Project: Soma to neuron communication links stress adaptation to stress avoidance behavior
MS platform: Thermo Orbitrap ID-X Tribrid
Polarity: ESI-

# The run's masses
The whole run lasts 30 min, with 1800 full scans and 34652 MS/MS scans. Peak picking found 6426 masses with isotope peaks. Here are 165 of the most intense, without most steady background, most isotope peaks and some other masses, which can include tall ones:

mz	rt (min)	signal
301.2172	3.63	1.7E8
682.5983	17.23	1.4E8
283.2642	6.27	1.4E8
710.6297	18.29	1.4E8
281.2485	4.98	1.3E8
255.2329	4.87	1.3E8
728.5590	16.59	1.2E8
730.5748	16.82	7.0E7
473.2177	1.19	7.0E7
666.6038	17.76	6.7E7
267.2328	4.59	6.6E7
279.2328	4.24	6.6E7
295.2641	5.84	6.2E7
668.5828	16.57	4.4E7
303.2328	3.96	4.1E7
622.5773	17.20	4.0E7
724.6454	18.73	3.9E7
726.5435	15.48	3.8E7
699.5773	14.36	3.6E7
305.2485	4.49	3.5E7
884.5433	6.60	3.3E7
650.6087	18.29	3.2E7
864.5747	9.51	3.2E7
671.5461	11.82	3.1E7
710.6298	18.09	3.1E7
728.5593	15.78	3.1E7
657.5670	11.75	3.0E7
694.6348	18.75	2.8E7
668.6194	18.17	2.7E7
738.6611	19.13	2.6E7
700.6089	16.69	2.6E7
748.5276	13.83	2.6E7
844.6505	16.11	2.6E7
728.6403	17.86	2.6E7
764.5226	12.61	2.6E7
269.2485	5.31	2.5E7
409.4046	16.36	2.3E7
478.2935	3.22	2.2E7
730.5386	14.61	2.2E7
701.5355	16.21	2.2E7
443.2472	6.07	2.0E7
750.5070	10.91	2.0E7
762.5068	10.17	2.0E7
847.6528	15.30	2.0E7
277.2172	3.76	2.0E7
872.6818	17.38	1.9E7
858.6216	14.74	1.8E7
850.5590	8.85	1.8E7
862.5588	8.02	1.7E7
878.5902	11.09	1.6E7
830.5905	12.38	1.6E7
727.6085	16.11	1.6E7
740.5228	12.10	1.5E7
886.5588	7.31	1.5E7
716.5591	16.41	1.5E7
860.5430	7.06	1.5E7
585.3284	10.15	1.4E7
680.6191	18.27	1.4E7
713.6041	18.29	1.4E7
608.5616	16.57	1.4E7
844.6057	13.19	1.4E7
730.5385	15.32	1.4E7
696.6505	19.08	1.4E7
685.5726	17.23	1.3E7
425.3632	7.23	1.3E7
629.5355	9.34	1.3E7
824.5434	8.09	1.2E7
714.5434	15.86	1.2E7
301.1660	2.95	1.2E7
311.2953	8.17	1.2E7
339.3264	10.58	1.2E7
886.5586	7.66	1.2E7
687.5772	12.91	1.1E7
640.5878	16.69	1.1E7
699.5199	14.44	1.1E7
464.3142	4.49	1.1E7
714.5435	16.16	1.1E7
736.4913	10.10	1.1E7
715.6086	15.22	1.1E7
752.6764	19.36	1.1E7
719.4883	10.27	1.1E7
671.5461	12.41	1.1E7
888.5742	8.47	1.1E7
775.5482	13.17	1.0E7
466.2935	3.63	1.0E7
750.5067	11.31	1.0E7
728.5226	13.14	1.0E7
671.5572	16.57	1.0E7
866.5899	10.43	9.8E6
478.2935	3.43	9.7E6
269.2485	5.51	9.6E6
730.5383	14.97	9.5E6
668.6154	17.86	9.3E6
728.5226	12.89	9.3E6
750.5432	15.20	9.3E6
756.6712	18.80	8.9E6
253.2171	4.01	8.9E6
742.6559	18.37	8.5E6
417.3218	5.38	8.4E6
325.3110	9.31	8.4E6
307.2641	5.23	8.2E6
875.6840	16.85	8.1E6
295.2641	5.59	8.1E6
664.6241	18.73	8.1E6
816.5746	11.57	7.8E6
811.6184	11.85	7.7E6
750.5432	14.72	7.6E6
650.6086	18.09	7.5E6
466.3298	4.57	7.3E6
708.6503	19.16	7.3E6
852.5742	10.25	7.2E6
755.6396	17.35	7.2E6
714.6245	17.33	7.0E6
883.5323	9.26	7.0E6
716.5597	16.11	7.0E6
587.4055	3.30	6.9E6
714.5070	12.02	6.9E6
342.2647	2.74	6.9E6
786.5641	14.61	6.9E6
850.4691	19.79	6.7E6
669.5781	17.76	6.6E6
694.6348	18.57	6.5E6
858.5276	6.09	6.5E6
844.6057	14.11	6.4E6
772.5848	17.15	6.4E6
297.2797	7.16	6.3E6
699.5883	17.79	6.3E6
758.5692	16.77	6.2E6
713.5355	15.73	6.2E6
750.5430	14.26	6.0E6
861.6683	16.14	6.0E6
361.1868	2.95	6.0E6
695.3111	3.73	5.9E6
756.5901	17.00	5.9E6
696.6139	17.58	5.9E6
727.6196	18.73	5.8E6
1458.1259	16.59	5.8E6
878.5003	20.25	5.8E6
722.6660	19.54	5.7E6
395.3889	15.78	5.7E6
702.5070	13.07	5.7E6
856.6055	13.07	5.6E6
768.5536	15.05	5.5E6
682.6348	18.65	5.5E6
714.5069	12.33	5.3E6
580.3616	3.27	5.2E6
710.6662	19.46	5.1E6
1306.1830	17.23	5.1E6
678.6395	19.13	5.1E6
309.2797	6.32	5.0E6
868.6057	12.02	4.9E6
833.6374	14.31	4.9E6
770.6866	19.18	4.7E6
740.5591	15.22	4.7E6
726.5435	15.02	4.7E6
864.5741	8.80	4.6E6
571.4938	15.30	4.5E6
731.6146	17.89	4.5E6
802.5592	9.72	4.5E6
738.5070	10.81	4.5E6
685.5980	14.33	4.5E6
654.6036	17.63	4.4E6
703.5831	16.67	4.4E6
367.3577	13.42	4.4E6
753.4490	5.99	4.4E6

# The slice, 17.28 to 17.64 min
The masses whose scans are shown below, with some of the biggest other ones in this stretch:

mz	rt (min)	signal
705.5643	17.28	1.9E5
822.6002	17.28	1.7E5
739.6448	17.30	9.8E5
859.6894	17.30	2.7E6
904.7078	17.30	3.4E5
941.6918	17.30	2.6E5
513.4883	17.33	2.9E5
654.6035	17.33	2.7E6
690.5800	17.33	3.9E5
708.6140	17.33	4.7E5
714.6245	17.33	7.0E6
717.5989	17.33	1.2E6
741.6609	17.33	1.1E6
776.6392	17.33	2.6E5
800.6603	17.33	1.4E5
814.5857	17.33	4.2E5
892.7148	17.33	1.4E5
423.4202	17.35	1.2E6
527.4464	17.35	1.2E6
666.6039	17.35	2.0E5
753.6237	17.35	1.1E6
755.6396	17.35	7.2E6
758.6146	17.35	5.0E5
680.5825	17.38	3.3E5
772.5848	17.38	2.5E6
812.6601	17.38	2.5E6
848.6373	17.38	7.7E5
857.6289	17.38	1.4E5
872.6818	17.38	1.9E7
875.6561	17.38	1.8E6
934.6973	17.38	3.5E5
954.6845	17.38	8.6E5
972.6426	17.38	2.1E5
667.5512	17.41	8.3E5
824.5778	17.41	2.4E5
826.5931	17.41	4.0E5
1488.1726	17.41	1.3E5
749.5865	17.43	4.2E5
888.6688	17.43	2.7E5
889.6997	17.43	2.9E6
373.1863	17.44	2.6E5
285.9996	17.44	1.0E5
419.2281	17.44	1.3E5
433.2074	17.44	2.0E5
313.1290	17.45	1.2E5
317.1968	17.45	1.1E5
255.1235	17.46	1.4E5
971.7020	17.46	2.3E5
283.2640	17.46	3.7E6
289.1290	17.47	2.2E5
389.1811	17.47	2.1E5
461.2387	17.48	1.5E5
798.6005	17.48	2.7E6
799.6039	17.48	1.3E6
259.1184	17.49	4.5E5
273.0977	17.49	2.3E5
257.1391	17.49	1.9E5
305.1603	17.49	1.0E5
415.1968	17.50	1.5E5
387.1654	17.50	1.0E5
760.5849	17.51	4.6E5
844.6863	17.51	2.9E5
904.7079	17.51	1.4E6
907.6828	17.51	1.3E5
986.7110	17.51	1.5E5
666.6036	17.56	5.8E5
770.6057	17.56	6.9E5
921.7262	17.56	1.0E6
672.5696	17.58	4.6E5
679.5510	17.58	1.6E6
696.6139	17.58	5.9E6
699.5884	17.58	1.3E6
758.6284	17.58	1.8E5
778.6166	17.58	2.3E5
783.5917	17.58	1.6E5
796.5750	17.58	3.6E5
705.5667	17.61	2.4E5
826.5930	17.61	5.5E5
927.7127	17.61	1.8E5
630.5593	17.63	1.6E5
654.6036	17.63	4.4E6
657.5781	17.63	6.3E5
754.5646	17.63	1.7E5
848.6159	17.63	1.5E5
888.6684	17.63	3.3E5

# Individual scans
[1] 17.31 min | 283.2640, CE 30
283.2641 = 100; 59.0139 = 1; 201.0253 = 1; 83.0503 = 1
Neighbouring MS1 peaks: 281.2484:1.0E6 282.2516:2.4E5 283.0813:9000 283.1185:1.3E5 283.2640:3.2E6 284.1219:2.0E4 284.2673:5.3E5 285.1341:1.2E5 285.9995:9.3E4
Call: The ion is C18H35O2-. May be an in-source fragment.
Annotated peaks:
  283.2641 C18H35O2- precursor
  83.0503 C5H7O-
  59.0139 C2H3O2-

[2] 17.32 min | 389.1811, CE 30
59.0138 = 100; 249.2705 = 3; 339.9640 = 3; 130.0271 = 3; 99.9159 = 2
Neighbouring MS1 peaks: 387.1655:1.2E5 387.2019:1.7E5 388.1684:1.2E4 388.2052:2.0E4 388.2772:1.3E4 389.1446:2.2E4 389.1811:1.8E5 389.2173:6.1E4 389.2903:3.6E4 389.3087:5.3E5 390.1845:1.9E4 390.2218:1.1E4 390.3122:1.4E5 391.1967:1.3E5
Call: Tentative composition C18H29O9-. The spectrum may be mixed.
Annotated peaks:
  59.0138 C2H3O2-

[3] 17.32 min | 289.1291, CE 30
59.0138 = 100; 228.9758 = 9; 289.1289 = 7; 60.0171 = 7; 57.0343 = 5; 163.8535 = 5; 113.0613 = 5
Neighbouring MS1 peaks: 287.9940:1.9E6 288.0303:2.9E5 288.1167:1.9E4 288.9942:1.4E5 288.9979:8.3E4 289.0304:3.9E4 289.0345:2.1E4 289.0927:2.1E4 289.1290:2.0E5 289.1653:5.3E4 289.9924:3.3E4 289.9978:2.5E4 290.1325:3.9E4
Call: Tentative composition C13H21O7-. A better scan would help confirm this. The spectrum may be mixed.
Annotated peaks:
  289.1289 C13H21O7- precursor
  113.0613 C6H9O2- loss of C7H12O5
  59.0138 C2H3O2-
  57.0343 C3H5O-

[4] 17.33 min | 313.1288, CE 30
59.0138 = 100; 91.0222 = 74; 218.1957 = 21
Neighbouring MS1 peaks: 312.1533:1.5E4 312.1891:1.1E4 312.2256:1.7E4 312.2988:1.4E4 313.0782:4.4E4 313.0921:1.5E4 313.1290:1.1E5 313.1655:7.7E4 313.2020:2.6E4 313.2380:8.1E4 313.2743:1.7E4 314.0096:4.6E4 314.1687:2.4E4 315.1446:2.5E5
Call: The ion is C15H21O7-. Another ion of the same compound would help confirm this.
Annotated peaks:
  59.0138 C2H3O2-

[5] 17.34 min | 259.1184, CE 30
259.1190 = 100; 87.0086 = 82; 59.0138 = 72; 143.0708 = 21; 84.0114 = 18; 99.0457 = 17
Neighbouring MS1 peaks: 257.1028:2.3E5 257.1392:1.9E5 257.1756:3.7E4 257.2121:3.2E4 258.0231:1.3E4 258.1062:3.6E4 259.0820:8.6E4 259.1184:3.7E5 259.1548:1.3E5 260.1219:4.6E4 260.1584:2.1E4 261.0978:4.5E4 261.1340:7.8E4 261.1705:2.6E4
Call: The ion is C12H19O6-.
Annotated peaks:
  259.1190 C12H19O6- precursor
  143.0708 C7H11O3- loss of C5H8O3
  99.0457 C5H7O2- loss of C7H12O4
  87.0086 C3H3O3- loss of C9H16O3
  59.0138 C2H3O2-

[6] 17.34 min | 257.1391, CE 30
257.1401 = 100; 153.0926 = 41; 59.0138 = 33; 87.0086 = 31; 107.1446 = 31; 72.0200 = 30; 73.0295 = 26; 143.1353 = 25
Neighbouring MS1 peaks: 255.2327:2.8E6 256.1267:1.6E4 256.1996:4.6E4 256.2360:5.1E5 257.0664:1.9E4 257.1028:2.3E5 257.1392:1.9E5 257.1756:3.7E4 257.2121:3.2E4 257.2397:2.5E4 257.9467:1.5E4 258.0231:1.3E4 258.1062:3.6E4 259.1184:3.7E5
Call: The ion is C13H21O5-.
Annotated peaks:
  257.1401 C13H21O5- precursor
  153.0926 C9H13O2- loss of C4H8O3
  87.0086 C3H3O3- loss of C10H18O2
  73.0295 C3H5O2- loss of C10H16O3
  59.0138 C2H3O2- loss of C11H18O3

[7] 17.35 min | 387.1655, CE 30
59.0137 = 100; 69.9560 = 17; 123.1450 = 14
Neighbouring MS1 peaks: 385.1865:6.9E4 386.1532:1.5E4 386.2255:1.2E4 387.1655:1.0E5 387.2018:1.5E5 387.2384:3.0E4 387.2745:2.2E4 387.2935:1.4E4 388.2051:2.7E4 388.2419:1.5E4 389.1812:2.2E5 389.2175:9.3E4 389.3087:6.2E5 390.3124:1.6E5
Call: The ion is C18H27O9-.
Annotated peaks:
  59.0137 C2H3O2-

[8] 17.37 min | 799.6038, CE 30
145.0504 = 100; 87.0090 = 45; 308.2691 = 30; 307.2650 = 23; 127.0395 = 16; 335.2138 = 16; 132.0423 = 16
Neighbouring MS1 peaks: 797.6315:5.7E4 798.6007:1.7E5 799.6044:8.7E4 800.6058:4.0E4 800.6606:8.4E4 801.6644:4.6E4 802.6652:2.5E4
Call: Tentative composition C45H85NO8P-. The selected precursor is its M+1 isotope peak.

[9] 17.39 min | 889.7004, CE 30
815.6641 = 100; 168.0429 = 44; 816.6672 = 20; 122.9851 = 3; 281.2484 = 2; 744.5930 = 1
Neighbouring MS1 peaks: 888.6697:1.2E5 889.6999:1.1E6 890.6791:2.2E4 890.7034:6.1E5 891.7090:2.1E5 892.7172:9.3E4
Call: [M+CH3COO]- of SM 42:1;O3, C47H95N2O7P.
Annotated peaks:
  815.6641 C46H92N2O7P- loss of C3H6O2
  168.0429 C4H11NO4P-

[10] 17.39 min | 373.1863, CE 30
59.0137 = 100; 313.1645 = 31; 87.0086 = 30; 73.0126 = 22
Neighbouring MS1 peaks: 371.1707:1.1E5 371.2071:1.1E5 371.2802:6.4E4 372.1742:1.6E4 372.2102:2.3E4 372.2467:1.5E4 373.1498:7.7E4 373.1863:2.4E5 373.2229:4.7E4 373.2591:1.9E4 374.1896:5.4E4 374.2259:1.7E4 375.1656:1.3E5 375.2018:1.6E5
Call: The ion is C18H29O8-.
Annotated peaks:
  87.0086 C3H3O3-
  59.0137 C2H3O2-

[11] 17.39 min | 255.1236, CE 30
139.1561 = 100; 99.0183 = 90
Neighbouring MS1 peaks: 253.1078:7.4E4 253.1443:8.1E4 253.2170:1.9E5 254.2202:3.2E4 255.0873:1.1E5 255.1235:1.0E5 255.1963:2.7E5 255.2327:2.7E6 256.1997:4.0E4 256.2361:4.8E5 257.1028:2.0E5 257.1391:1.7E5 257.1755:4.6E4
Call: The ion is C13H19O5-. A better scan would help confirm this. The spectrum may be mixed.

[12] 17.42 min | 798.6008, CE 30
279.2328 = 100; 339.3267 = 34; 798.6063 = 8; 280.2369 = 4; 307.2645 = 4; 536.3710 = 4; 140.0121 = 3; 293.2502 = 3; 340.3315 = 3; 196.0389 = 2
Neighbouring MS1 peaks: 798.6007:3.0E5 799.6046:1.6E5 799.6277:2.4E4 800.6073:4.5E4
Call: The fragments point to phosphatidylethanolamine: PE 18:2_22:0, C45H86NO8P, [M-H]-.
Annotated peaks:
  798.6063 C45H85NO8P- precursor
  339.3267 C22H43O2-
  307.2645 C20H35O2-
  279.2328 C18H31O2-

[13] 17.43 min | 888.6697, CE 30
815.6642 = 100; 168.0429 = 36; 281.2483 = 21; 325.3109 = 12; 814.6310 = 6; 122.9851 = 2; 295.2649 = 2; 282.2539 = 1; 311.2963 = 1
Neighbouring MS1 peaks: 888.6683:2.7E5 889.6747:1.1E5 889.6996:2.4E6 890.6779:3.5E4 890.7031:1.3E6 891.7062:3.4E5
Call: Fragments are those of a phosphatidylcholine. Mass fits PC 18:1_21:0, C47H92NO8P, as [M+CH3COO]-.
Annotated peaks:
  814.6310 C46H89NO8P- loss of C3H6O2
  325.3109 C21H41O2-
  281.2483 C18H33O2-
  168.0429 C4H11NO4P-

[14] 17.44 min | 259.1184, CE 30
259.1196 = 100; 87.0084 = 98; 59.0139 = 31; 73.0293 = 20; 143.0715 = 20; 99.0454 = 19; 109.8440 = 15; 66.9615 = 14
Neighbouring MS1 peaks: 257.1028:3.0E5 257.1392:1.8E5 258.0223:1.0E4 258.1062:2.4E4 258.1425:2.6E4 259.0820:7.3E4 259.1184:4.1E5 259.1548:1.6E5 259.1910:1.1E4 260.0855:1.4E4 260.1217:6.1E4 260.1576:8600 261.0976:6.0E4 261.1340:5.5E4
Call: The ion is C12H19O6-.
Annotated peaks:
  259.1196 C12H19O6- precursor
  143.0715 C7H11O3- loss of C5H8O3
  99.0454 C5H7O2- loss of C7H12O4
  87.0084 C3H3O3- loss of C9H16O3
  73.0293 C3H5O2- loss of C9H14O4
  59.0139 C2H3O2-

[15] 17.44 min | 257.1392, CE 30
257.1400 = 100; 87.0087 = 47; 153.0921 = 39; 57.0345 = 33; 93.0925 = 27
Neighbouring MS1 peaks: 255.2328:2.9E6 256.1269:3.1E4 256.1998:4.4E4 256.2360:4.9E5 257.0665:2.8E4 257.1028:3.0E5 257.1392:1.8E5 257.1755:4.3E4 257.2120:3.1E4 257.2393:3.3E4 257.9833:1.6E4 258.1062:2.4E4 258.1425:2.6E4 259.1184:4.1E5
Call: The ion is C13H21O5-.
Annotated peaks:
  257.1400 C13H21O5- precursor
  153.0921 C9H13O2- loss of C4H8O3
  87.0087 C3H3O3- loss of C10H18O2
  57.0345 C3H5O-

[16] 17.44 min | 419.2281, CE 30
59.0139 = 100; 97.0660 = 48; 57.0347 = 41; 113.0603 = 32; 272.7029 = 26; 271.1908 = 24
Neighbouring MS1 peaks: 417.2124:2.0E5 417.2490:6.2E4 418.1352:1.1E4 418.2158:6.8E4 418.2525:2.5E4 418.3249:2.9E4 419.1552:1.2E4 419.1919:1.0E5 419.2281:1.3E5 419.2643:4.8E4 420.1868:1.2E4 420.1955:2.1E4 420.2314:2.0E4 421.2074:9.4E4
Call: The ion is C20H35O9-.
Annotated peaks:
  271.1908 C15H27O4- loss of C5H8O5
  113.0603 C6H9O2-
  97.0660 C6H9O-
  59.0139 C2H3O2-
  57.0347 C3H5O-

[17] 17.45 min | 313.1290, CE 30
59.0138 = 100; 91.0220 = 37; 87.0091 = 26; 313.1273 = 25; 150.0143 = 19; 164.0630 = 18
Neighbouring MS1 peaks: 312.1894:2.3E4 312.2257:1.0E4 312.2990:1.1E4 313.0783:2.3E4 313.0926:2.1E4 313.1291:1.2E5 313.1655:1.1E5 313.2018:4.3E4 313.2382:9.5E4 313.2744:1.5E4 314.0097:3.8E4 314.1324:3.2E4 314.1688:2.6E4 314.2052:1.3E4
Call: The ion is C15H21O7-. Another ion of the same compound would help confirm this.
Annotated peaks:
  313.1273 C15H21O7- precursor
  164.0630 C13H8-•
  87.0091 C3H3O3-
  59.0138 C2H3O2-

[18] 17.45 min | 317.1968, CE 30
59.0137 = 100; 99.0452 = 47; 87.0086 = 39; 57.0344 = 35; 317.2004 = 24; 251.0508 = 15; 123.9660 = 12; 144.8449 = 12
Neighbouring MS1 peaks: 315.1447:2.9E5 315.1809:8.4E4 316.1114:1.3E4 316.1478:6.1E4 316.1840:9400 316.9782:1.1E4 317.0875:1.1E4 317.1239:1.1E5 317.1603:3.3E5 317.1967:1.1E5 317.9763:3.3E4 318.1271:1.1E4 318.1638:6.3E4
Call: The ion is C16H29O6-.
Annotated peaks:
  317.2004 C16H29O6- precursor
  99.0452 C5H7O2-
  87.0086 C3H3O3-
  59.0137 C2H3O2-
  57.0344 C3H5O-

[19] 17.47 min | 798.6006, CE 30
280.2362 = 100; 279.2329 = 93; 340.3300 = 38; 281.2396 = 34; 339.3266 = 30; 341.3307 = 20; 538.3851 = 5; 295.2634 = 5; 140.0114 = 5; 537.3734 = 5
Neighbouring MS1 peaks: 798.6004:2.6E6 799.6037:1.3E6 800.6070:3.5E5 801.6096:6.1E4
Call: The fragments point to phosphatidylethanolamine: PE 18:2_22:0, C45H86NO8P, [M-H]-.
Annotated peaks:
  339.3266 C22H43O2-
  295.2634 C19H35O2-
  279.2329 C18H31O2-
  140.0114 C2H7NO4P-

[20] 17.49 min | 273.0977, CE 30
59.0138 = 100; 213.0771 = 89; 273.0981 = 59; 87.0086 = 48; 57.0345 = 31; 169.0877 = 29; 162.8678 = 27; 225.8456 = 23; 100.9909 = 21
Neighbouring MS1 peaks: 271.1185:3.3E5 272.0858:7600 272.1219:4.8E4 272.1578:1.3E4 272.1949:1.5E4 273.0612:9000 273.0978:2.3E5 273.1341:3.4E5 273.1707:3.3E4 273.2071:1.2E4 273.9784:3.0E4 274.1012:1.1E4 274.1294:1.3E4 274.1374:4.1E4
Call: The ion is C12H17O7-.
Annotated peaks:
  273.0981 C12H17O7- precursor
  213.0771 C10H13O5- loss of C2H4O2
  169.0877 C9H13O3- loss of C3H4O4
  87.0086 C3H3O3- loss of C9H14O4
  59.0138 C2H3O2-
  57.0345 C3H5O-

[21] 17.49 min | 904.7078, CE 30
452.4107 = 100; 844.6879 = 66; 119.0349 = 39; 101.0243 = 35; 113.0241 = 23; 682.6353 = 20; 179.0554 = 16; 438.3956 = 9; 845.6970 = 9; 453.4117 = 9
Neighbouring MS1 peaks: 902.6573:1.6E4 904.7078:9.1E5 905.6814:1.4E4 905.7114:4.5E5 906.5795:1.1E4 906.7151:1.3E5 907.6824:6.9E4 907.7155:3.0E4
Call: Ion C50H98NO12-, likely [M+CH3COO]- of C48H95NO10; structure open.
Annotated peaks:
  844.6879 C48H94NO10- loss of C2H4O2
  682.6353 C42H84NO5-
  452.4107 C28H54NO3-
  438.3956 C27H52NO3-
  179.0554 C6H11O6-
  119.0349 C4H7O4-
  113.0241 C5H5O3-
  101.0243 C4H5O3-

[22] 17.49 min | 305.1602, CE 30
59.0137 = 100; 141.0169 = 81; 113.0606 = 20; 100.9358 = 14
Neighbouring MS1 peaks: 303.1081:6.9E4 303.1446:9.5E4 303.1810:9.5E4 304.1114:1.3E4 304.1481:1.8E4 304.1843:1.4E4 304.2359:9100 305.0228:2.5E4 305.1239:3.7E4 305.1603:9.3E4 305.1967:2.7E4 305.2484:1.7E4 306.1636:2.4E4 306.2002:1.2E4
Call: Tentative composition C14H25O7-. A better scan would help confirm this. The spectrum may be mixed.
Annotated peaks:
  113.0606 C6H9O2- loss of C8H16O5
  59.0137 C2H3O2-

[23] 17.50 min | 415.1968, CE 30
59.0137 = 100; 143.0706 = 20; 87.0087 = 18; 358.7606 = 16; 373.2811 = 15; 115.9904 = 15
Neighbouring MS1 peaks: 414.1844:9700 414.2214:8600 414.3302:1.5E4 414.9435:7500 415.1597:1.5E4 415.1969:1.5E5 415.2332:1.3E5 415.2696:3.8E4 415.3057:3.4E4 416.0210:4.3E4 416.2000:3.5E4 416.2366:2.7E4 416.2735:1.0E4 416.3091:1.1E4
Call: Tentative composition C20H31O9-. The spectrum may be mixed.
Annotated peaks:
  143.0706 C7H11O3-
  87.0087 C3H3O3-
  59.0137 C2H3O2-

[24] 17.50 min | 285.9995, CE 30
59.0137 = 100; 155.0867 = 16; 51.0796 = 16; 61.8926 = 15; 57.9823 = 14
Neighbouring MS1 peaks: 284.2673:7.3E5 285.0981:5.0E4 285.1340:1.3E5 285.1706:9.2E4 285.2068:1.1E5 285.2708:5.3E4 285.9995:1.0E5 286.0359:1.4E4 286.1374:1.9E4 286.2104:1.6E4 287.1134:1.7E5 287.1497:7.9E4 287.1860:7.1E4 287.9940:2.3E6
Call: Unassigned. The spectrum may be mixed.

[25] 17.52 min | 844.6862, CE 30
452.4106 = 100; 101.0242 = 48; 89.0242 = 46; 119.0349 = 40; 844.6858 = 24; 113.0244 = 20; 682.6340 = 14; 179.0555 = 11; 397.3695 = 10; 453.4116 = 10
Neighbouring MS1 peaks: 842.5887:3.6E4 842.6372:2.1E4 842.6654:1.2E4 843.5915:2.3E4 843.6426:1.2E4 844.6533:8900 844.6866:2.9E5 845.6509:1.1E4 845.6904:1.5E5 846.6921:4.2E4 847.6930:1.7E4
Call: Elutes with scan 21, and the two masses fit one molecule, C48H95NO10, as [M+CH3COO]- there and [M-H]- here. That would make the ion C48H94NO10-.
Annotated peaks:
  844.6858 C48H94NO10- precursor
  682.6340 C42H84NO5- loss of C6H10O5
  452.4106 C28H54NO3-
  397.3695 C25H49O3-
  179.0555 C6H11O6-
  119.0349 C4H7O4-
  113.0244 C5H5O3-
  101.0242 C4H5O3-
  89.0242 C3H5O3-

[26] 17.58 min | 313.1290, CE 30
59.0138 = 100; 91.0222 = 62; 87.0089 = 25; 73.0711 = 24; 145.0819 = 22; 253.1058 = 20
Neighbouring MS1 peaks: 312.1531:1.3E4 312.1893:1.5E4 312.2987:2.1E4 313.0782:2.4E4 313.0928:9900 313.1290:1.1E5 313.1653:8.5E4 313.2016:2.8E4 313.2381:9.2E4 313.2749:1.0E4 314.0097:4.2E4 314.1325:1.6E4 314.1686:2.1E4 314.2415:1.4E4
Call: Tentative composition C15H21O7-. Another ion of the same compound would help confirm this. The spectrum may be mixed.

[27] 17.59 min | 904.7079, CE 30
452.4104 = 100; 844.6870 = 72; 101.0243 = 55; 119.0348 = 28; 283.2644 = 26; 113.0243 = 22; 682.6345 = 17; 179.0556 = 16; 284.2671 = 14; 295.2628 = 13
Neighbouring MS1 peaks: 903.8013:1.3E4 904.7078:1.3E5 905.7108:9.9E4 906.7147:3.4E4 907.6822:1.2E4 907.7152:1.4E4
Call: Ion C50H98NO12-, likely [M+CH3COO]- of C48H95NO10; structure open.
Annotated peaks:
  844.6870 C48H94NO10- loss of C2H4O2
  682.6345 C42H84NO5-
  452.4104 C28H54NO3-
  283.2644 C18H35O2-
  179.0556 C6H11O6-
  119.0348 C4H7O4-
  113.0243 C5H5O3-
  101.0243 C4H5O3-

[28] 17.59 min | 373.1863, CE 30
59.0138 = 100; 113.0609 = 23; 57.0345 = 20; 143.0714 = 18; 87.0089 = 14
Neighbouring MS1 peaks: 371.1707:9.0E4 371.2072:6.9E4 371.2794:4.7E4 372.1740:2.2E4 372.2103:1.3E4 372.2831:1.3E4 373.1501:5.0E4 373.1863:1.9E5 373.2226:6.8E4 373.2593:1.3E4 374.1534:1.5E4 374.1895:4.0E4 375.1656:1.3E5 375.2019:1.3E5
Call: The ion is C18H29O8-.
Annotated peaks:
  143.0714 C7H11O3-
  113.0609 C6H9O2-
  87.0089 C3H3O3-
  59.0138 C2H3O2-
  57.0345 C3H5O-

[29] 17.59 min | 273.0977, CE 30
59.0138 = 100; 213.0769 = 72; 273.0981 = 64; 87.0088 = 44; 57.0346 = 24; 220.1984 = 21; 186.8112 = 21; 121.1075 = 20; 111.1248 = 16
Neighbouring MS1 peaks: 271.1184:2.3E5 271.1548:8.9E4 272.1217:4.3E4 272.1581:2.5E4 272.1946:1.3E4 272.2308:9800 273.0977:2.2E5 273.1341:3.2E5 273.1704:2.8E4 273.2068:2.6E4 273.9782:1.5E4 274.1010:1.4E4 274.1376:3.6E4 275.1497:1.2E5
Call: The ion is C12H17O7-.
Annotated peaks:
  273.0981 C12H17O7- precursor
  213.0769 C10H13O5- loss of C2H4O2
  87.0088 C3H3O3- loss of C9H14O4
  59.0138 C2H3O2-
  57.0346 C3H5O-

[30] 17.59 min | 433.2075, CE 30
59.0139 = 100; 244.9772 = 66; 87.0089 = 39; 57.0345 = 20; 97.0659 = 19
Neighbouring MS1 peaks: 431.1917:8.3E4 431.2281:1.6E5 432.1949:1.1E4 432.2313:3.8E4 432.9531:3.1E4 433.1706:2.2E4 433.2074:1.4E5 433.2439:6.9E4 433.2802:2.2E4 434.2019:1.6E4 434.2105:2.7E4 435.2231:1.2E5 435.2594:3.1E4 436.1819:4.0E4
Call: Tentative composition C20H33O10-. A better scan would help confirm this. The spectrum may be mixed.
Annotated peaks:
  97.0659 C6H9O-
  87.0089 C3H3O3-
  59.0139 C2H3O2-
  57.0345 C3H5O-

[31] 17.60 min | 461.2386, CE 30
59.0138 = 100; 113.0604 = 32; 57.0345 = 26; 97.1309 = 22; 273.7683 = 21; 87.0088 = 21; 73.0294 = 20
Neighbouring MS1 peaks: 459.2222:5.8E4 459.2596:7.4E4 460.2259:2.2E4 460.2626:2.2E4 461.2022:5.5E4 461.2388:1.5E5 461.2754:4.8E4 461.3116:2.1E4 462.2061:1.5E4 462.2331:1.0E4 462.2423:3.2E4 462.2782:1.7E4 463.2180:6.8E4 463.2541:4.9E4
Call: Tentative composition C22H37O10-.
Annotated peaks:
  113.0604 C6H9O2-
  87.0088 C3H3O3-
  73.0294 C3H5O2-
  59.0138 C2H3O2-
  57.0345 C3H5O-

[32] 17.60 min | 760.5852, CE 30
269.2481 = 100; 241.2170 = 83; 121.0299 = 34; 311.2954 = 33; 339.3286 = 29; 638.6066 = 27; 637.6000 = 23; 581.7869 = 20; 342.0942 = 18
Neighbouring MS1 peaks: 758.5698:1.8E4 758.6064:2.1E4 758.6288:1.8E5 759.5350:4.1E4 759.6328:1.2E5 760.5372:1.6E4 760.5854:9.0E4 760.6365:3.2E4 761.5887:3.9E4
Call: [M-H]- of PE 37:0, C42H84NO8P.
Annotated peaks:
  311.2954 C20H39O2-
  269.2481 C17H33O2-
  241.2170 C15H29O2-
  121.0299 C7H5O2-

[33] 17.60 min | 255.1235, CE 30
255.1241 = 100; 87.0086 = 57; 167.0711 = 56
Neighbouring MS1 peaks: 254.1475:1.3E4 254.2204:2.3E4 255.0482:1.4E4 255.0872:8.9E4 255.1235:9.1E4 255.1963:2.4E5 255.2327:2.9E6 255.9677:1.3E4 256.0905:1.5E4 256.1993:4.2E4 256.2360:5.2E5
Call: Tentative composition C13H19O5-. A better scan would help confirm this. The spectrum may be mixed.
Annotated peaks:
  255.1241 C13H19O5- precursor
  167.0711 C9H11O3- loss of C4H8O2
  87.0086 C3H3O3- loss of C10H16O2

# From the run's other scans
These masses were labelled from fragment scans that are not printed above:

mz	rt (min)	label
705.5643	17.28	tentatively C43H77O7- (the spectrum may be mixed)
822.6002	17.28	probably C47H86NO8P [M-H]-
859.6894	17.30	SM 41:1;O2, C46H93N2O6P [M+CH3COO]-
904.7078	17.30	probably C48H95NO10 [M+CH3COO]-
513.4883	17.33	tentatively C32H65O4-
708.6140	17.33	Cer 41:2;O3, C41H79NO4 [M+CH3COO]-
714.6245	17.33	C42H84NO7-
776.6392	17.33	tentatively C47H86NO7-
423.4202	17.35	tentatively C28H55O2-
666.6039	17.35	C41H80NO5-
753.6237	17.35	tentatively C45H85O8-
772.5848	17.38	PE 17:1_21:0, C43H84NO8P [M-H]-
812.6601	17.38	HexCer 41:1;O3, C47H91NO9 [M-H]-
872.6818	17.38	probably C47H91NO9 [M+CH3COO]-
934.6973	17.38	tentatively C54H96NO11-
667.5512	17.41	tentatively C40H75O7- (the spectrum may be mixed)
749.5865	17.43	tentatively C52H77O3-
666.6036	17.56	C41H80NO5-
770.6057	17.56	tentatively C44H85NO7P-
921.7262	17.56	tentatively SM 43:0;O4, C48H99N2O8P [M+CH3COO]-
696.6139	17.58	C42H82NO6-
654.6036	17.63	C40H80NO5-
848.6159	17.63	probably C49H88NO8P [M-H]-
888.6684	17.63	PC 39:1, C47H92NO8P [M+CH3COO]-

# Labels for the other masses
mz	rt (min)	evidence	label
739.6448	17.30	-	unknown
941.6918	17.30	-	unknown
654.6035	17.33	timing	probably [M-H]- of the molecule that gives 714.6245 (C40H81NO5)
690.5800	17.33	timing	probably [M+Cl]- of the molecule that gives 714.6245 (C40H81NO5)
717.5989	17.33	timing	probably [M+NO3]- of the molecule that gives 714.6245 (C40H81NO5)
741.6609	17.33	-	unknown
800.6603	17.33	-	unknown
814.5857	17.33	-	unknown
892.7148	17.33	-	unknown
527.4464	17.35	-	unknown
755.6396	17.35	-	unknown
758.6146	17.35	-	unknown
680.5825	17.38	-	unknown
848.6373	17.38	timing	probably [M+Cl]- of the molecule that gives 812.6601 (HexCer 41:1;O3)
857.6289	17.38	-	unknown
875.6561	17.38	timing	probably [M+NO3]- of the molecule that gives 812.6601 (HexCer 41:1;O3)
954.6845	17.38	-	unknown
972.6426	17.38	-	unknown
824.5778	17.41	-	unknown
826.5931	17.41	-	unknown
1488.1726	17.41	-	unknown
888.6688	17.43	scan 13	PC 18:1_21:0, C47H92NO8P [M+CH3COO]-
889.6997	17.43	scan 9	SM 42:1;O3, C47H95N2O7P [M+CH3COO]-
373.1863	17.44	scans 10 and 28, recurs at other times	C18H29O8- (perhaps background, or a peak's tail)
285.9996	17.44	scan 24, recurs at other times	unknown (perhaps background, or a peak's tail)
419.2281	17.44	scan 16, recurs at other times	C20H35O9- (perhaps background, or a peak's tail)
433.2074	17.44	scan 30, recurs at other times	tentatively C20H33O10- (the spectrum may be mixed) (perhaps background, or a peak's tail)
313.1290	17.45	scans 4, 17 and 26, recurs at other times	probably C15H21O7- (perhaps background, or a peak's tail)
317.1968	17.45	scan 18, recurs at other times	C16H29O6- (perhaps background, or a peak's tail)
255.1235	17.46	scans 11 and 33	probably C13H19O5- (the spectrum may be mixed)
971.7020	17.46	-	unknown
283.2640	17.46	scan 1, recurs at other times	C18H35O2- (perhaps background, or a peak's tail)
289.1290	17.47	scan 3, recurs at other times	tentatively C13H21O7- (the spectrum may be mixed) (perhaps background, or a peak's tail)
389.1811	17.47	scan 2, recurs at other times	tentatively C18H29O9- (the spectrum may be mixed) (perhaps background, or a peak's tail)
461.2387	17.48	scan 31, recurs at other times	tentatively C22H37O10- (perhaps background, or a peak's tail)
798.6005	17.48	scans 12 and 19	PE 18:2_22:0, C45H86NO8P [M-H]-
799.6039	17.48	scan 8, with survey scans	probably an isotope peak of 798.6005
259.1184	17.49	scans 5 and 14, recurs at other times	C12H19O6- (perhaps background, or a peak's tail)
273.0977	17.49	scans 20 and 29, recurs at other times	C12H17O7- (perhaps background, or a peak's tail)
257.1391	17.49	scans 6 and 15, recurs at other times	C13H21O5- (perhaps background, or a peak's tail)
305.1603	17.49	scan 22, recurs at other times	tentatively C14H25O7- (the spectrum may be mixed) (perhaps background, or a peak's tail)
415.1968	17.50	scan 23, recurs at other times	tentatively C20H31O9- (the spectrum may be mixed) (perhaps background, or a peak's tail)
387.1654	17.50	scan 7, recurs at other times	C18H27O9- (perhaps background, or a peak's tail)
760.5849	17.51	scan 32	PE 37:0, C42H84NO8P [M-H]-
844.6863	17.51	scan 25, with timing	probably [M-H]- of the molecule that gives 904.7079 (C48H95NO10)
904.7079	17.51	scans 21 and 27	probably C48H95NO10 [M+CH3COO]-
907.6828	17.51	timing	probably [M+NO3]- of the molecule that gives 904.7079 (C48H95NO10)
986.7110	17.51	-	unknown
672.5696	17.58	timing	probably [M+Cl]- of the molecule that gives 696.6139 (C40H79NO4)
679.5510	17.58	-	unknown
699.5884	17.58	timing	probably [M+NO3]- of the molecule that gives 696.6139 (C40H79NO4)
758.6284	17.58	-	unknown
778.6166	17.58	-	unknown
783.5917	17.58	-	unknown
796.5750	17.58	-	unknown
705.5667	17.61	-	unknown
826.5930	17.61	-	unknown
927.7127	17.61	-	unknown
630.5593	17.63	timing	probably [M+Cl]- of the molecule that gives 654.6036 (C38H77NO3)
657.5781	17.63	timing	probably [M+NO3]- of the molecule that gives 654.6036 (C38H77NO3)
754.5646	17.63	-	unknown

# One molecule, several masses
- At 17.33 min, 4 masses probably come from one molecule, C40H81NO5: 714.6245 [M+CH3COO]-, 654.6035 [M-H]-, 690.5800 [M+Cl]- and 717.5989 [M+NO3]-.
- At 17.38 min, 3 masses probably come from one molecule, HexCer 41:1;O3 (C47H91NO9): 812.6601 [M-H]-, 848.6373 [M+Cl]- and 875.6561 [M+NO3]-.
- At 17.51 min, 3 masses probably come from one molecule, C48H95NO10: 904.7079 [M+CH3COO]-, 844.6863 [M-H]- and 907.6828 [M+NO3]-.
- At 17.58 min, 3 masses probably come from one molecule, C40H79NO4: 696.6139 [M+CH3COO]-, 672.5696 [M+Cl]- and 699.5884 [M+NO3]-.
- At 17.63 min, 3 masses probably come from one molecule, C38H77NO3: 654.6036 [M+CH3COO]-, 630.5593 [M+Cl]- and 657.5781 [M+NO3]-.